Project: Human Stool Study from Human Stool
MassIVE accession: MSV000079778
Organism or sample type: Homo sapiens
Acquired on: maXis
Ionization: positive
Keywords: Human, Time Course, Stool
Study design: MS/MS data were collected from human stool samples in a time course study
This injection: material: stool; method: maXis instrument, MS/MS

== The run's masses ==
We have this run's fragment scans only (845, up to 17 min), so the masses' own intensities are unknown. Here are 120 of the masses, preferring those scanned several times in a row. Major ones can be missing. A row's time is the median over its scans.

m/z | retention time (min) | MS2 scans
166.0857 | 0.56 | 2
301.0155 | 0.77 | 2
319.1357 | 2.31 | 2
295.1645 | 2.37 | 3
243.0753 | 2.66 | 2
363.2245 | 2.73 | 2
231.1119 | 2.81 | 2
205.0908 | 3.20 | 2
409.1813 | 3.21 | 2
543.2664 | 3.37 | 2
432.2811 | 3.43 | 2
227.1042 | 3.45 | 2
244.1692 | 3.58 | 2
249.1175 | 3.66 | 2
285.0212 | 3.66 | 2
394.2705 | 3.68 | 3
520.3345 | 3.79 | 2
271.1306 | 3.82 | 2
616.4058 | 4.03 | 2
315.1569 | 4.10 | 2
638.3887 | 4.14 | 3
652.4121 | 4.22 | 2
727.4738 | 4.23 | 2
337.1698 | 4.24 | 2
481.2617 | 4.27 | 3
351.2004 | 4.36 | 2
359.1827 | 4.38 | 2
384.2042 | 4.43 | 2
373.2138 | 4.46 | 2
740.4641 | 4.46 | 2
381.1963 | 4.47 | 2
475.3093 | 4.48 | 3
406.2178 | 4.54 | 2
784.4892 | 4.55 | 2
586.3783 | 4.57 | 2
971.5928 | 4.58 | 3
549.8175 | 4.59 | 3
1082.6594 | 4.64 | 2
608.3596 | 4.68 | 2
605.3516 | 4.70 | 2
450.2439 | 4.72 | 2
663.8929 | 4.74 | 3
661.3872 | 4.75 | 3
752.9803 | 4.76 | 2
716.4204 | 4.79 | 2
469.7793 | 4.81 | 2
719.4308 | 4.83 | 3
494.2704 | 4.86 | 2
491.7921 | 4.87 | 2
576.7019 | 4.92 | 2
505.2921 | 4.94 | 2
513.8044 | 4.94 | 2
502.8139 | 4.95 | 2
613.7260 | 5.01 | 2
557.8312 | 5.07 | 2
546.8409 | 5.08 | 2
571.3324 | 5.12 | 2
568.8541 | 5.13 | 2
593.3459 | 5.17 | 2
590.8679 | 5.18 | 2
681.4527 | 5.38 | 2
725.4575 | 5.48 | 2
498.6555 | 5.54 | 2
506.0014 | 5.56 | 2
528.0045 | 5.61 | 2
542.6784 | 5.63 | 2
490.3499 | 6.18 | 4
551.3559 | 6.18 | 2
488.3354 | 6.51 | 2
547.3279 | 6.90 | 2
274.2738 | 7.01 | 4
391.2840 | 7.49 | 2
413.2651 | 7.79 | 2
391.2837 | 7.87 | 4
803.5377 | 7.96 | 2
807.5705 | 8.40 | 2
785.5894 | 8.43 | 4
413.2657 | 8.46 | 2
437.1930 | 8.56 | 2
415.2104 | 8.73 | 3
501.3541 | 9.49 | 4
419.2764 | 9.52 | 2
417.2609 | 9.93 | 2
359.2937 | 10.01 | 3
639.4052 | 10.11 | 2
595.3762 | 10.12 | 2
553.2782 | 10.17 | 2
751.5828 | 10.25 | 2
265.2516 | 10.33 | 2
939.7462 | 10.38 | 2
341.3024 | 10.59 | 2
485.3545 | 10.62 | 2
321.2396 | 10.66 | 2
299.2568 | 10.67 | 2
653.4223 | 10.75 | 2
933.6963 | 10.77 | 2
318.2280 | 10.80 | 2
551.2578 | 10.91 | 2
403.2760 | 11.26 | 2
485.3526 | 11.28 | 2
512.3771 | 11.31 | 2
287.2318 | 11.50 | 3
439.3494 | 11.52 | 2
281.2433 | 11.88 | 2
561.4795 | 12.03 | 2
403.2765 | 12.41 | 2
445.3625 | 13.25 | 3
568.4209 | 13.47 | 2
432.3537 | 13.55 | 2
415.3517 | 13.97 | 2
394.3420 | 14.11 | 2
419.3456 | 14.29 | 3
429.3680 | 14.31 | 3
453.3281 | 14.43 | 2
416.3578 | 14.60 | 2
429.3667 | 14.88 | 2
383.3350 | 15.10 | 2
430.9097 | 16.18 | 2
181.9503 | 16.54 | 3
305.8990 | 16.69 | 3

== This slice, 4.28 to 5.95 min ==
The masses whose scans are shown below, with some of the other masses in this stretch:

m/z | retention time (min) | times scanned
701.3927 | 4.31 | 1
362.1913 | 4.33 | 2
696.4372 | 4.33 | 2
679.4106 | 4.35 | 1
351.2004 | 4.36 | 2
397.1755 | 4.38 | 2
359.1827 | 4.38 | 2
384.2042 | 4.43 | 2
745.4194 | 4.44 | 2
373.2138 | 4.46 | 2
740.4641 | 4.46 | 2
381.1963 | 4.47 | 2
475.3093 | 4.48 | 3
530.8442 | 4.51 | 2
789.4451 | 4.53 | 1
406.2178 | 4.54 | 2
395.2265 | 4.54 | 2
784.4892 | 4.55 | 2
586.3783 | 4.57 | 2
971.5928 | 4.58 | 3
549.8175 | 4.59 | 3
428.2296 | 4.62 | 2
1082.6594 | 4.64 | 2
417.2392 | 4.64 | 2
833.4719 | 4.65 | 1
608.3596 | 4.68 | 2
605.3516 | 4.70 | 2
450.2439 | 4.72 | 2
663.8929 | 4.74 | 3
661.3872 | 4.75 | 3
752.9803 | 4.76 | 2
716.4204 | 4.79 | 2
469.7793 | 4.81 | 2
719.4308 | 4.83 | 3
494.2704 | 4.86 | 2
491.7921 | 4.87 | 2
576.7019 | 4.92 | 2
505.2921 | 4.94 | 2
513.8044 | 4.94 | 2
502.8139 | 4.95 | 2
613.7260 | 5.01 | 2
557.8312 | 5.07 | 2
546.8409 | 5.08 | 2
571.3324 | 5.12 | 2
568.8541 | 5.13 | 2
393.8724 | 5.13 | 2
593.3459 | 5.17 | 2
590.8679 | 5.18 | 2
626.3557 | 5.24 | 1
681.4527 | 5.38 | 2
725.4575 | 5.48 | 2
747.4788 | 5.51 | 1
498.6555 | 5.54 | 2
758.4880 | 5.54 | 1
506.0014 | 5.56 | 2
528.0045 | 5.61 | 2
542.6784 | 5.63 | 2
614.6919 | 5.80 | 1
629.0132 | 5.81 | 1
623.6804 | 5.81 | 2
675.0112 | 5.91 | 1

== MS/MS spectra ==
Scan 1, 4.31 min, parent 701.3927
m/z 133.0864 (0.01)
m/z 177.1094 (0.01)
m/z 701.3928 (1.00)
Tentatively HO-PEG15-OH, OCCOCCOCCOCCOCCOCCOCCOCCOCCOCCOCCOCCOCCOCCOCCO (C30H62O16, [M+Na]+). Confidence 0.67. Likely class: Organooxygen compounds. Another ion of the same compound would help confirm this.
Peak assignments:
133.0864 C6H13O3+
701.3928 C30H62NaO16+ precursor

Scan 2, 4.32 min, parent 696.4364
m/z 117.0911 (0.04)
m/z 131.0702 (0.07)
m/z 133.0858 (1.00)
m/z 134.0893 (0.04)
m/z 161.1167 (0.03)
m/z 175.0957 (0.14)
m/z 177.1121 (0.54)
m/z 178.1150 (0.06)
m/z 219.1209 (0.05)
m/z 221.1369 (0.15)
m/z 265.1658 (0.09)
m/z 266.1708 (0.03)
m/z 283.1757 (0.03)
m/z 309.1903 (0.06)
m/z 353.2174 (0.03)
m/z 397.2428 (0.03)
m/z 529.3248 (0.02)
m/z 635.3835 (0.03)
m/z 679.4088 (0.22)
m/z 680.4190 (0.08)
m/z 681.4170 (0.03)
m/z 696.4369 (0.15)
Elutes with scan 1, and the two masses fit one molecule, C30H62O16, as [M+Na]+ there and [M+NH4]+ here. Tentatively HO-PEG15-OH, OCCOCCOCCOCCOCCOCCOCCOCCOCCOCCOCCOCCOCCOCCOCCO (C30H62O16, [M+NH4]+). Confidence 0.69. Likely class: Organooxygen compounds.
Peak assignments:
131.0702 C6H11O3+
133.0858 C6H13O3+
175.0957 C8H15O4+
177.1121 C8H17O4+
219.1209 C10H19O5+
221.1369 C10H21O5+
309.1903 C14H29O7+
679.4088 C30H63O16+ loss of NH3
696.4369 C30H66NO16+ precursor
Possible structures for C30H62O16 [M+NH4]+ (probability):
HO-PEG15-OH, OCCOCCOCCOCCOCCOCCOCCOCCOCCOCCOCCOCCOCCOCCOCCO (0.69)
none of these (0.31)

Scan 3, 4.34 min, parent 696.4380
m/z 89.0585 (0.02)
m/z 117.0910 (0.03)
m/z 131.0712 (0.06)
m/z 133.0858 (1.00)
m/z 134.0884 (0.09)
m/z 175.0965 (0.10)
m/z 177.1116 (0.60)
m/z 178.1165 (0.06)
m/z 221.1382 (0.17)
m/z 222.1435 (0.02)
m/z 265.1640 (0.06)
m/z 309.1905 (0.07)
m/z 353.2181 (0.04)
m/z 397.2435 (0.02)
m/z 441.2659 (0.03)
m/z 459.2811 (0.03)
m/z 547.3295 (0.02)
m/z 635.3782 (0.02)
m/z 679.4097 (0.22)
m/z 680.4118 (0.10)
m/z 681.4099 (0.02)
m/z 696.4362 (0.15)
Elutes with scan 1, and together they fit one molecule, C30H62O16, as [M+Na]+ there and [M+NH4]+ here. Tentatively HO-PEG15-OH, OCCOCCOCCOCCOCCOCCOCCOCCOCCOCCOCCOCCOCCOCCOCCO (C30H62O16, [M+NH4]+). Confidence 0.69. Likely class: Organooxygen compounds.
Peak assignments:
131.0712 C6H11O3+
133.0858 C6H13O3+
175.0965 C8H15O4+
177.1116 C8H17O4+
221.1382 C10H21O5+
265.1640 C12H25O6+
309.1905 C14H29O7+
679.4097 C30H63O16+ loss of NH3
696.4362 C30H66NO16+ precursor
Possible structures for C30H62O16 [M+NH4]+ (probability):
HO-PEG15-OH, OCCOCCOCCOCCOCCOCCOCCOCCOCCOCCOCCOCCOCCOCCOCCO (0.69)
none of these (0.31)

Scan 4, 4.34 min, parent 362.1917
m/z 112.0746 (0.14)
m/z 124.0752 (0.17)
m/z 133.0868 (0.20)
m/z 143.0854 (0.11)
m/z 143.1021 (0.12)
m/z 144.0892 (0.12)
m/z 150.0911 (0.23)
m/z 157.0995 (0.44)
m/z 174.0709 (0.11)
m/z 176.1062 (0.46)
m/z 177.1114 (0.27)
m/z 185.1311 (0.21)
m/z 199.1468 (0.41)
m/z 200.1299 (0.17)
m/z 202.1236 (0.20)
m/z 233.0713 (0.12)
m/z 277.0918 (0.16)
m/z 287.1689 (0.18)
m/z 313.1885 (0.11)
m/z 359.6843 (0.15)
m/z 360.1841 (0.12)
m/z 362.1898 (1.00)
Formula candidates: C15H28N3O7+, score 0.09.

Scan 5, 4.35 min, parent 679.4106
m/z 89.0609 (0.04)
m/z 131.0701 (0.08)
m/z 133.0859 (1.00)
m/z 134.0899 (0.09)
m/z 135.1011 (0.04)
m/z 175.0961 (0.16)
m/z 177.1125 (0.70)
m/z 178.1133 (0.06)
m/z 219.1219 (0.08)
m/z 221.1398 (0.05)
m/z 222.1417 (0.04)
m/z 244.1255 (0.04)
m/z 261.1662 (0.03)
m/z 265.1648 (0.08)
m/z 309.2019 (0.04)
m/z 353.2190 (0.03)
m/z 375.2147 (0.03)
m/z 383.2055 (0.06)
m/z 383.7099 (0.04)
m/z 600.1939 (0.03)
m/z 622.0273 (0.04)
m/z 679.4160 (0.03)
Elutes with scan 1, and the two masses fit one molecule, C30H62O16, as [M+Na]+ there and [M+H]+ here. So this ion is probably C30H63O16+.
Peak assignments:
131.0701 C6H11O3+
133.0859 C6H13O3+
175.0961 C8H15O4+
177.1125 C8H17O4+
219.1219 C10H19O5+
221.1398 C10H21O5+
265.1648 C12H25O6+
309.2019 C18H29O4+
679.4160 C30H63O16+ precursor

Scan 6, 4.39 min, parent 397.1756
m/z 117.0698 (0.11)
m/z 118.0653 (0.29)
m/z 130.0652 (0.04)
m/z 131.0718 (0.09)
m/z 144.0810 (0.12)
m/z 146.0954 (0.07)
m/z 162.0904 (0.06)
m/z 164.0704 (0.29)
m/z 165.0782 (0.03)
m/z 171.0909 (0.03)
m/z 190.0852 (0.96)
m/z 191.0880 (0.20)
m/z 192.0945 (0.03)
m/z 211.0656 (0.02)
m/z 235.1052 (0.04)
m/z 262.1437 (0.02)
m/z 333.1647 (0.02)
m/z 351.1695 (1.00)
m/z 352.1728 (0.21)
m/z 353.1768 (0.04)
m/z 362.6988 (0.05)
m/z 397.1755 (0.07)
[M+H]+ of C22H24N2O5. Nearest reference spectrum Benazeprilat, O=C(O)CN1C(=O)C(NC(CCc2ccccc2)C(=O)O)CCc2ccccc21; the fit is partial, so an isomer is as likely. Compound class: Carboxylic acids and derivatives.
Peak assignments:
117.0698 C9H9+
118.0653 C8H8N+
130.0652 C9H8N+
144.0810 C10H10N+
146.0954 C10H12N+
162.0904 C10H12NO+
164.0704 C9H10NO2+
190.0852 C11H12NO2+
235.1052 C12H15N2O3+
351.1695 C21H23N2O3+ loss of CH2O2
397.1755 C22H25N2O5+ precursor

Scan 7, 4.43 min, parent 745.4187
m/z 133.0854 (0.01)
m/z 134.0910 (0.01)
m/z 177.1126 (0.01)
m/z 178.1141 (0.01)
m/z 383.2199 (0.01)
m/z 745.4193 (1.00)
Tentatively HO-PEG16-OH, OCCOCCOCCOCCOCCOCCOCCOCCOCCOCCOCCOCCOCCOCCOCCOCCO or a related isomer (C32H66O17, [M+Na]+). Confidence 0.53.
Peak assignments:
133.0854 C6H13O3+
177.1126 C8H17O4+
745.4193 C32H66NaO17+ precursor
Possible structures for C32H66O17 [M+Na]+ (probability):
HO-PEG16-OH, OCCOCCOCCOCCOCCOCCOCCOCCOCCOCCOCCOCCOCCOCCOCCOCCO (0.28)
none of these (0.72)

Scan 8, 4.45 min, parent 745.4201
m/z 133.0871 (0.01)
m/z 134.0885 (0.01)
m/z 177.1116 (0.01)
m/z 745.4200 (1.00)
Likely HO-PEG16-OH, OCCOCCOCCOCCOCCOCCOCCOCCOCCOCCOCCOCCOCCOCCOCCOCCO (C32H66O17, [M+Na]+). Confidence 0.89.
Peak assignments:
133.0871 C6H13O3+ (piece *CCOCCOCCO)
177.1116 C8H17O4+ (piece *CCOCCOCCOCCO)
745.4200 C32H66NaO17+ precursor
Possible structures for C32H66O17 [M+Na]+ (probability):
HO-PEG16-OH, OCCOCCOCCOCCOCCOCCOCCOCCOCCOCCOCCOCCOCCOCCOCCOCCO (0.89)
none of these (0.11)

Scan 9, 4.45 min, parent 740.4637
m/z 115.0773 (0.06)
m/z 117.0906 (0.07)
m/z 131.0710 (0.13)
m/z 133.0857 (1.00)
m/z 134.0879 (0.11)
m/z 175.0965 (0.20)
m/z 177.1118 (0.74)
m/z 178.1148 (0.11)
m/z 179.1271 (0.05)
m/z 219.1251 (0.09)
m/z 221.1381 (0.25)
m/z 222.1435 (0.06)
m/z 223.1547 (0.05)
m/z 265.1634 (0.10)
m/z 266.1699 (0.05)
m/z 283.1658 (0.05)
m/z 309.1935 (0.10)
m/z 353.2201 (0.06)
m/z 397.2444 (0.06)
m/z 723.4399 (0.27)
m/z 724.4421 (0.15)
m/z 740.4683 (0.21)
Appears at about the same time as scan 8, and the two masses fit one molecule, C32H66O17, as [M+Na]+ there and [M+NH4]+ here. Likely HO-PEG16-OH, OCCOCCOCCOCCOCCOCCOCCOCCOCCOCCOCCOCCOCCOCCOCCOCCO or a close isomer (C32H66O17, [M+NH4]+). Confidence 0.72.
Peak assignments:
117.0906 C6H13O2+
131.0710 C6H11O3+
133.0857 C6H13O3+
175.0965 C8H15O4+
177.1118 C8H17O4+
179.1271 C8H19O4+
221.1381 C10H21O5+
223.1547 C10H23O5+
265.1634 C12H25O6+
283.1658 C19H23O2+
723.4399 C32H67O17+ loss of NH3
740.4683 C32H70NO17+ precursor
Possible structures for C32H66O17 [M+NH4]+ (probability):
HO-PEG16-OH, OCCOCCOCCOCCOCCOCCOCCOCCOCCOCCOCCOCCOCCOCCOCCOCCO (0.47)
CCOC(O)COCCOCCOCCOCCOCCOCCOCCOCCOCCOCCOCCOCCOCCOCCO (0.05)
none of these (0.48)

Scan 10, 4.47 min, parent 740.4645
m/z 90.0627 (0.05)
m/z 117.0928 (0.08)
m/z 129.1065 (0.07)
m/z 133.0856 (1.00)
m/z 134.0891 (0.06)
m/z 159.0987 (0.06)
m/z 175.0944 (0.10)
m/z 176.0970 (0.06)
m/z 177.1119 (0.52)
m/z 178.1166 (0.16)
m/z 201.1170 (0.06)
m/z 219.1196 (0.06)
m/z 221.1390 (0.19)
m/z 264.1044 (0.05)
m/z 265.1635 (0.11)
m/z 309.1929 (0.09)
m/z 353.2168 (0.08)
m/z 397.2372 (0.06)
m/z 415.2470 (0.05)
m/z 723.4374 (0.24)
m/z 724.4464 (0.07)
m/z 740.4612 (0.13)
Appears at about the same time as scan 8, and together they fit one molecule, C32H66O17, as [M+Na]+ there and [M+NH4]+ here. Likely HO-PEG16-OH, OCCOCCOCCOCCOCCOCCOCCOCCOCCOCCOCCOCCOCCOCCOCCOCCO or a close isomer (C32H66O17, [M+NH4]+). Confidence 0.71.
Peak assignments:
133.0856 C6H13O3+
175.0944 C8H15O4+
177.1119 C8H17O4+
219.1196 C10H19O5+
221.1390 C10H21O5+
264.1044 C10H18NO7+
265.1635 C12H25O6+
353.2168 C16H33O8+
723.4374 C32H67O17+ loss of NH3
740.4612 C32H70NO17+ precursor
Possible structures for C32H66O17 [M+NH4]+ (probability):
HO-PEG16-OH, OCCOCCOCCOCCOCCOCCOCCOCCOCCOCCOCCOCCOCCOCCOCCOCCO (0.46)
CCOC(O)COCCOCCOCCOCCOCCOCCOCCOCCOCCOCCOCCOCCOCCOCCO (0.05)
none of these (0.49)

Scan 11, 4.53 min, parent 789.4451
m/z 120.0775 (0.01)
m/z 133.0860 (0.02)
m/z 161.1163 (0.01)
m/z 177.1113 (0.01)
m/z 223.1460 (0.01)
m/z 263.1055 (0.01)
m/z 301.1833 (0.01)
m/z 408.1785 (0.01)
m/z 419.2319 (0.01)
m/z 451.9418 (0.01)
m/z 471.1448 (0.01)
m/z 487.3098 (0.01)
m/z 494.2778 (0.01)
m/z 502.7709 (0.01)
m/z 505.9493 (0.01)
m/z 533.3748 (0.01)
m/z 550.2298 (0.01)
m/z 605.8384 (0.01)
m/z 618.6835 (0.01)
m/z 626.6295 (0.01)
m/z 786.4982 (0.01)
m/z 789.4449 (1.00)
Ion formula probably C34H70NaO18+. Another ion of the same compound would help confirm this.

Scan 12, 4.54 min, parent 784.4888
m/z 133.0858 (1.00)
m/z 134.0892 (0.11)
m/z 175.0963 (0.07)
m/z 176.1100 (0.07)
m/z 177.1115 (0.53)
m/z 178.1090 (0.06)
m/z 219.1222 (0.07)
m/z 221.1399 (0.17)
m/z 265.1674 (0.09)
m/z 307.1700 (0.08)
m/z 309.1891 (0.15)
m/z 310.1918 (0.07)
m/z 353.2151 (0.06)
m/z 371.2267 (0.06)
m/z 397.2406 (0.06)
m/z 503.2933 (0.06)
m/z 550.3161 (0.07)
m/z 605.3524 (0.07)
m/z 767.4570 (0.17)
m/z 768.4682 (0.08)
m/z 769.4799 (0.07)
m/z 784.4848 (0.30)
Likely HO-PEG17-OH, OCCOCCOCCOCCOCCOCCOCCOCCOCCOCCOCCOCCOCCOCCOCCOCCOCCO or a close isomer (C34H70O18, [M+NH4]+). Confidence 0.71. Likely class: Organooxygen compounds.
Peak assignments:
133.0858 C6H13O3+
175.0963 C8H15O4+
177.1115 C8H17O4+
219.1222 C10H19O5+
307.1700 C21H23O2+
309.1891 C14H29O7+
353.2151 C16H33O8+
371.2267 C16H35O9+
767.4570 C34H71O18+ loss of NH3
784.4848 C34H74NO18+ precursor
Possible structures for C34H70O18 [M+NH4]+ (probability):
HO-PEG17-OH, OCCOCCOCCOCCOCCOCCOCCOCCOCCOCCOCCOCCOCCOCCOCCOCCOCCO (0.33)
none of these (0.67)

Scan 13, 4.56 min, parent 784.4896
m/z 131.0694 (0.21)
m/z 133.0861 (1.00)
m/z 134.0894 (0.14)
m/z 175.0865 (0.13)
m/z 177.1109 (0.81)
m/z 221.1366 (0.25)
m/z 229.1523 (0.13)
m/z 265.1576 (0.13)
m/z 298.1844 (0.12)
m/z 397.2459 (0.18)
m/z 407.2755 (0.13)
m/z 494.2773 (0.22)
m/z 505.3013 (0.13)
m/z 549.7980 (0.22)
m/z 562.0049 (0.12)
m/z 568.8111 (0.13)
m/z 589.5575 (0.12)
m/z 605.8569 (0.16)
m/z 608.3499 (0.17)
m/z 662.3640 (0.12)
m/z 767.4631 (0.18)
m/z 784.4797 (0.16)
Likely HO-PEG17-OH, OCCOCCOCCOCCOCCOCCOCCOCCOCCOCCOCCOCCOCCOCCOCCOCCOCCO (C34H70O18, [M+NH4]+). Confidence 0.81.
Peak assignments:
131.0694 C6H11O3+
133.0861 C6H13O3+ (piece *CCOCCOCCO)
177.1109 C8H17O4+ (piece *CCOCCOCCOCCO)
221.1366 C10H21O5+ (piece *CCOCCOCCOCCOCCO)
265.1576 C19H21O+
298.1844 C12H28NO7+
608.3499 C25H54NO15+
767.4631 C34H71O18+ loss of NH3
784.4797 C34H74NO18+ precursor
Possible structures for C34H70O18 [M+NH4]+ (probability):
HO-PEG17-OH, OCCOCCOCCOCCOCCOCCOCCOCCOCCOCCOCCOCCOCCOCCOCCOCCOCCO (0.81)
none of these (0.19)

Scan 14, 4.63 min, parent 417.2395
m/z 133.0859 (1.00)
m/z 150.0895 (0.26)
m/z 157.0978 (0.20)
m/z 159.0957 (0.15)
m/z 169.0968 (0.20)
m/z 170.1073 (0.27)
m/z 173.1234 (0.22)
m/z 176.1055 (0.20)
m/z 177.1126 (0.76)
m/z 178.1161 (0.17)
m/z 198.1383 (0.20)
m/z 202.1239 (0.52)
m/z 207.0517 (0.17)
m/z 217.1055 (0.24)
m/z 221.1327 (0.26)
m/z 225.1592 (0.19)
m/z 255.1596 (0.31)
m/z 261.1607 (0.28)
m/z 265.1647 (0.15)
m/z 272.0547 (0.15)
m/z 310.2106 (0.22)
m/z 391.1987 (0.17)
Formula candidates: C23H33N2O5+, score 0.15.

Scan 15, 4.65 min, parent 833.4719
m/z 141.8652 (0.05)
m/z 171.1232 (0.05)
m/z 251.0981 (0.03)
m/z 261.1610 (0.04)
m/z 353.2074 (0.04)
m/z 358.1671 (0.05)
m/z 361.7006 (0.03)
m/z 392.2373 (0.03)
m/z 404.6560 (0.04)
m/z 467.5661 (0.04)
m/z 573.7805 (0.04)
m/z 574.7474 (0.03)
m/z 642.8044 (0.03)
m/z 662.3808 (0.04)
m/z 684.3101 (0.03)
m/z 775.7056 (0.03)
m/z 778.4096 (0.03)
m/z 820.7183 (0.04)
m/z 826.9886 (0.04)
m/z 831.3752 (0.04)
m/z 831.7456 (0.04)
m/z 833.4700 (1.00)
Ion formula probably C36H74NaO19+. Another ion of the same compound would help confirm this.

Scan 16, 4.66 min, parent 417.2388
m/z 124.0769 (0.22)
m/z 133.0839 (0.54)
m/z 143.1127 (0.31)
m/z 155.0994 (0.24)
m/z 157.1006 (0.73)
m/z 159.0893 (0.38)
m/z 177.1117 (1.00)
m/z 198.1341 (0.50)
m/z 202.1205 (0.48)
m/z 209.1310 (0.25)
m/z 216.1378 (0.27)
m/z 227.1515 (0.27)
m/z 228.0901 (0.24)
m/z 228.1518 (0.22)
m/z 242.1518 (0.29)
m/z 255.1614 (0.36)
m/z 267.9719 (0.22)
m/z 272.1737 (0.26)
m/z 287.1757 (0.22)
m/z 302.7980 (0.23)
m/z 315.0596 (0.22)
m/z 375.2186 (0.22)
Formula candidates: C23H33N2O5+, score 0.14. Fragments with one fitting formula: 124.0769 C7H10NO+.

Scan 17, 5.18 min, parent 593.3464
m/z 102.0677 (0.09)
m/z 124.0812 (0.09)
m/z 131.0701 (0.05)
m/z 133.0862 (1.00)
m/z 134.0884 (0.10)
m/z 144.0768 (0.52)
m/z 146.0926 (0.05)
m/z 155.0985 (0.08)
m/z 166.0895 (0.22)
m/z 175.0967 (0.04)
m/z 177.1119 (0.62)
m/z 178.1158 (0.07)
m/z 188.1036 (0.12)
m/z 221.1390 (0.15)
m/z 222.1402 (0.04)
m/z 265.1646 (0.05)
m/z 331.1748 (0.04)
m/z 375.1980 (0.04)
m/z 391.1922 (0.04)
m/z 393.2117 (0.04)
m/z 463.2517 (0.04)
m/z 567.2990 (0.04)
Ion formula probably C29H53O12+. Confidence 0.64.
Peak assignments:
131.0701 C6H11O3+
133.0862 C6H13O3+
175.0967 C8H15O4+
177.1119 C8H17O4+
221.1390 C10H21O5+
265.1646 C12H25O6+
331.1748 C16H27O7+
391.1922 C18H31O9+
393.2117 C18H33O9+
463.2517 C22H39O10+
Possible structures for C29H52O12 [M+H]+ (probability):
OCCOCCOCCOCCOCCOCCOCCOCCOCCOCCOCCOCc1ccccc1 (0.44)
none of these (0.56)

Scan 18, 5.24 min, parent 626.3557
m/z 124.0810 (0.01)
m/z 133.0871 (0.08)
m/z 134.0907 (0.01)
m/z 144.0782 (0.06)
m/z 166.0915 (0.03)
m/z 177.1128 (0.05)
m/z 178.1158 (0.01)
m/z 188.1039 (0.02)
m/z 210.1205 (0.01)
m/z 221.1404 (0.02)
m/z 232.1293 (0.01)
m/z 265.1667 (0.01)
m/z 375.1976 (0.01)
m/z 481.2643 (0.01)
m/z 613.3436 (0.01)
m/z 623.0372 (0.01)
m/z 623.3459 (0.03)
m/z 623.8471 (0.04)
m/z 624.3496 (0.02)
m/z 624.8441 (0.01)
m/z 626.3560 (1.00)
Ion formula probably C33H48N5O7+. Another ion of the same compound would help confirm this. Confidence 0.56.
Peak assignments:
232.1293 C9H18N3O4+

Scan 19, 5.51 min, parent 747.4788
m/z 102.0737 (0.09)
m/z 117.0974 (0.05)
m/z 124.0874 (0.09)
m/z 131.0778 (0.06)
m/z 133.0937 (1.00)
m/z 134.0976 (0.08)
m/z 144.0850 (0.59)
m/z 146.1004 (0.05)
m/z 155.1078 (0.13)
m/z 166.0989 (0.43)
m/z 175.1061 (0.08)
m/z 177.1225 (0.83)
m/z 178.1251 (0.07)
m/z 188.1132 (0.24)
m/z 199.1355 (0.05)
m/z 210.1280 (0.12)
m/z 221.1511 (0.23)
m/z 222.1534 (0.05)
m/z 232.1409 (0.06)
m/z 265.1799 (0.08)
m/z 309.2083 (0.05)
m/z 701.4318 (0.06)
Fragments with one fitting formula: 155.1078 C9H15O2+.

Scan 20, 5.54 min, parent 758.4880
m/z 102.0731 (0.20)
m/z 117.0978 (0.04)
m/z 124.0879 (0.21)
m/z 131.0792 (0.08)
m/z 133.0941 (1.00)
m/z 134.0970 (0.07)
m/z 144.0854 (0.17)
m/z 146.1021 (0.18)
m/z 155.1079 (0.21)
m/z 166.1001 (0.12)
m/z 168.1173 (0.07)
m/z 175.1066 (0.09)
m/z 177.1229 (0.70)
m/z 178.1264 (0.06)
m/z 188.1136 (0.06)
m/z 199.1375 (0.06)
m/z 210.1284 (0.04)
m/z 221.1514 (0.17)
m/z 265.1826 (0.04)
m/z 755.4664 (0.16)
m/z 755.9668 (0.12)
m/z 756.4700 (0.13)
Fragments with one fitting formula: 155.1079 C9H15O2+, 131.0792 C5H11N2O2+.

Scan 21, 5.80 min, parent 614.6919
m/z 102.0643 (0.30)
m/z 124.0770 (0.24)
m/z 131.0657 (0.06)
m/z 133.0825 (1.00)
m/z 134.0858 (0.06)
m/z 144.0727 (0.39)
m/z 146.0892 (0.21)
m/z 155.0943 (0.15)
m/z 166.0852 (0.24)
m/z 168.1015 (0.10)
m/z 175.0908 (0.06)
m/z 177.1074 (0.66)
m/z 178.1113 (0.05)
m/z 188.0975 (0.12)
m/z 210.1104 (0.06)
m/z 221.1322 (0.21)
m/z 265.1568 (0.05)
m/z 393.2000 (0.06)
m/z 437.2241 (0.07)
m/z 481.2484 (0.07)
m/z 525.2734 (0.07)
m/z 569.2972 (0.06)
Fragments with one fitting formula: 124.0770 C7H10NO+, 102.0643 C3H8N3O+.

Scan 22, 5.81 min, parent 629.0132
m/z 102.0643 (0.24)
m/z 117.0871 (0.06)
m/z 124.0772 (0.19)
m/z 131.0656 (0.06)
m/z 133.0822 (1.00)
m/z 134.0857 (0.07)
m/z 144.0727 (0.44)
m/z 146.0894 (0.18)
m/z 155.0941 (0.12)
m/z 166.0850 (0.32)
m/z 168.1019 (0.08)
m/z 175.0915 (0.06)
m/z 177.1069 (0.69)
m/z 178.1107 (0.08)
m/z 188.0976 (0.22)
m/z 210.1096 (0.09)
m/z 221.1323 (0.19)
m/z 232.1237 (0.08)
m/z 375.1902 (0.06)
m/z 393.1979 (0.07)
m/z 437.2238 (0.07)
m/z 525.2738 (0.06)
Fragments with one fitting formula: 124.0772 C7H10NO+, 102.0643 C3H8N3O+.

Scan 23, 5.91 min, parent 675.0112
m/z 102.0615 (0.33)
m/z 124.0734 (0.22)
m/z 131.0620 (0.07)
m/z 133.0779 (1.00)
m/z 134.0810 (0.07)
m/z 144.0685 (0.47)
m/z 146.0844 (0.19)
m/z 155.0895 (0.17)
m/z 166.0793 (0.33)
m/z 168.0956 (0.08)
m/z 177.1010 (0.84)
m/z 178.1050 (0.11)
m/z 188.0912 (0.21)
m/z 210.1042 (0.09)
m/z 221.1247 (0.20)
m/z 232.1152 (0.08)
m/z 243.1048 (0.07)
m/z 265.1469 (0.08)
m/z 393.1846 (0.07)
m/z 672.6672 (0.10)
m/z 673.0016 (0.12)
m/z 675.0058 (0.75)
Formula candidates: C16H25N2O21P2S+, score 0.10.

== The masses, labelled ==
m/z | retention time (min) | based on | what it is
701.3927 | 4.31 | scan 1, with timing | probably [M+Na]+ of the molecule that gives 696.4372 (tentatively HO-PEG15-OH), usually a lab contaminant
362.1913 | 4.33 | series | probably a PEG-type polymer or detergent, in a series with steps of C2H4O
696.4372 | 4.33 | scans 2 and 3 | tentatively HO-PEG15-OH, C30H62O16 [M+NH4]+, usually a lab contaminant
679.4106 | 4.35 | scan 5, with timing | probably [M+H]+ of the molecule that gives 696.4372 (tentatively HO-PEG15-OH), usually a lab contaminant
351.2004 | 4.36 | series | probably a PEG-type polymer or detergent, in a series with steps of C2H4O
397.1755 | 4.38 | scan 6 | tentatively Benazeprilat or an isomer, C22H24N2O5 [M+H]+
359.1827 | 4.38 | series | probably a PEG-type polymer or detergent, in a series with steps of C2H4O
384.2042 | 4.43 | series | probably a PEG-type polymer or detergent, in a series with steps of C2H4O
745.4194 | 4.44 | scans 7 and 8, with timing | probably [M+Na]+ of the molecule that gives 740.4641 (likely HO-PEG16-OH or an isomer), usually a lab contaminant
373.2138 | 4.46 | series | probably a PEG-type polymer or detergent, in a series with steps of C2H4O
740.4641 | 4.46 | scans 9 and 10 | likely HO-PEG16-OH or an isomer, C32H66O17 [M+NH4]+, usually a lab contaminant
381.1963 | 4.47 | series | probably a PEG-type polymer or detergent, in a series with steps of C2H4O
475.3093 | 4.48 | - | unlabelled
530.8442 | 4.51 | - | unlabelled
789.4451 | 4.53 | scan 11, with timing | probably [M+Na]+ of the molecule that gives 784.4892 (likely HO-PEG17-OH or an isomer), usually a lab contaminant
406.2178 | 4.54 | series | probably a PEG-type polymer or detergent, in a series with steps of C2H4O
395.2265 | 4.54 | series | probably a PEG-type polymer or detergent, in a series with steps of C2H4O
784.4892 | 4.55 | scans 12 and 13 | likely HO-PEG17-OH or an isomer, C34H70O18 [M+NH4]+, usually a lab contaminant
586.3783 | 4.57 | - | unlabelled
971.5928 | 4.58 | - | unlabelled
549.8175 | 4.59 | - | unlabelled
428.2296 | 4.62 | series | probably a PEG-type polymer or detergent, in a series with steps of C2H4O
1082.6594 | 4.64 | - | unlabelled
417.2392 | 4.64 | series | probably a PEG-type polymer or detergent, in a series with steps of C2H4O
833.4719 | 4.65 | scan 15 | tentatively C36H74NaO19+
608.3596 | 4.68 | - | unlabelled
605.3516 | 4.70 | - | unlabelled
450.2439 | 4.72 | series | probably a PEG-type polymer or detergent, in a series with steps of C2H4O
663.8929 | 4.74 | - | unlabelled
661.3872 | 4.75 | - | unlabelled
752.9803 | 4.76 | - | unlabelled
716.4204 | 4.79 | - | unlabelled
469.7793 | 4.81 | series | probably a PEG-type polymer or detergent, in a series with steps of C2H4O
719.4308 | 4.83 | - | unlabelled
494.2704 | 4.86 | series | probably a PEG-type polymer or detergent, in a series with steps of C2H4O
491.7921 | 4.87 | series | probably a PEG-type polymer or detergent, in a series with steps of C2H4O
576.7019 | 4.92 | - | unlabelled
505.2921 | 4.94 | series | probably a PEG-type polymer or detergent, in a series with steps of C2H4O
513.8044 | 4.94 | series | probably a PEG-type polymer or detergent, in a series with steps of C2H4O
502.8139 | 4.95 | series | probably a PEG-type polymer or detergent, in a series with steps of C2H4O
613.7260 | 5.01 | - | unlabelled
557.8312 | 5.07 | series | probably a PEG-type polymer or detergent, in a series with steps of C2H4O
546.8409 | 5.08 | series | probably a PEG-type polymer or detergent, in a series with steps of C2H4O
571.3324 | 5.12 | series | probably a PEG-type polymer or detergent, in a series with steps of C2H4O
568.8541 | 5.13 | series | probably a PEG-type polymer or detergent, in a series with steps of C2H4O
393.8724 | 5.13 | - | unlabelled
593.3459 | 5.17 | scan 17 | tentatively C29H53O12+, in a PEG-type series, so probably a contaminant
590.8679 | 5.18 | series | probably a PEG-type polymer or detergent, in a series with steps of C2H4O
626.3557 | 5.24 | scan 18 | tentatively C33H48N5O7+
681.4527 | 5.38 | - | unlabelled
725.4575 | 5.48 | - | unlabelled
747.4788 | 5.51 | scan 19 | unlabelled
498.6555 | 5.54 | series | probably a PEG-type polymer or detergent, in a series with steps of C2H4O
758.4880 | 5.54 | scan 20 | unlabelled
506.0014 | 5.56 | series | probably a PEG-type polymer or detergent, in a series with steps of C2H4O
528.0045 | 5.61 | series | probably a PEG-type polymer or detergent, in a series with steps of C2H4O
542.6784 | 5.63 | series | probably a PEG-type polymer or detergent, in a series with steps of C2H4O
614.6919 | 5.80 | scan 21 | unlabelled
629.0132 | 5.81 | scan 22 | unlabelled
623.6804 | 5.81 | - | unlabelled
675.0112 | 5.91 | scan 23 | unlabelled

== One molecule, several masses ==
- At 4.33 min, 3 masses probably come from one molecule, tentatively HO-PEG15-OH (C30H62O16), usually a lab contaminant: 696.4372 [M+NH4]+, 679.4106 [M+H]+ and 701.3927 [M+Na]+.
- At 4.46 min, 2 masses probably come from one molecule, likely HO-PEG16-OH or an isomer (C32H66O17), usually a lab contaminant: 740.4641 [M+NH4]+ and 745.4194 [M+Na]+.
- At 4.55 min, 2 masses probably come from one molecule, likely HO-PEG17-OH or an isomer (C34H70O18), usually a lab contaminant: 784.4892 [M+NH4]+ and 789.4451 [M+Na]+.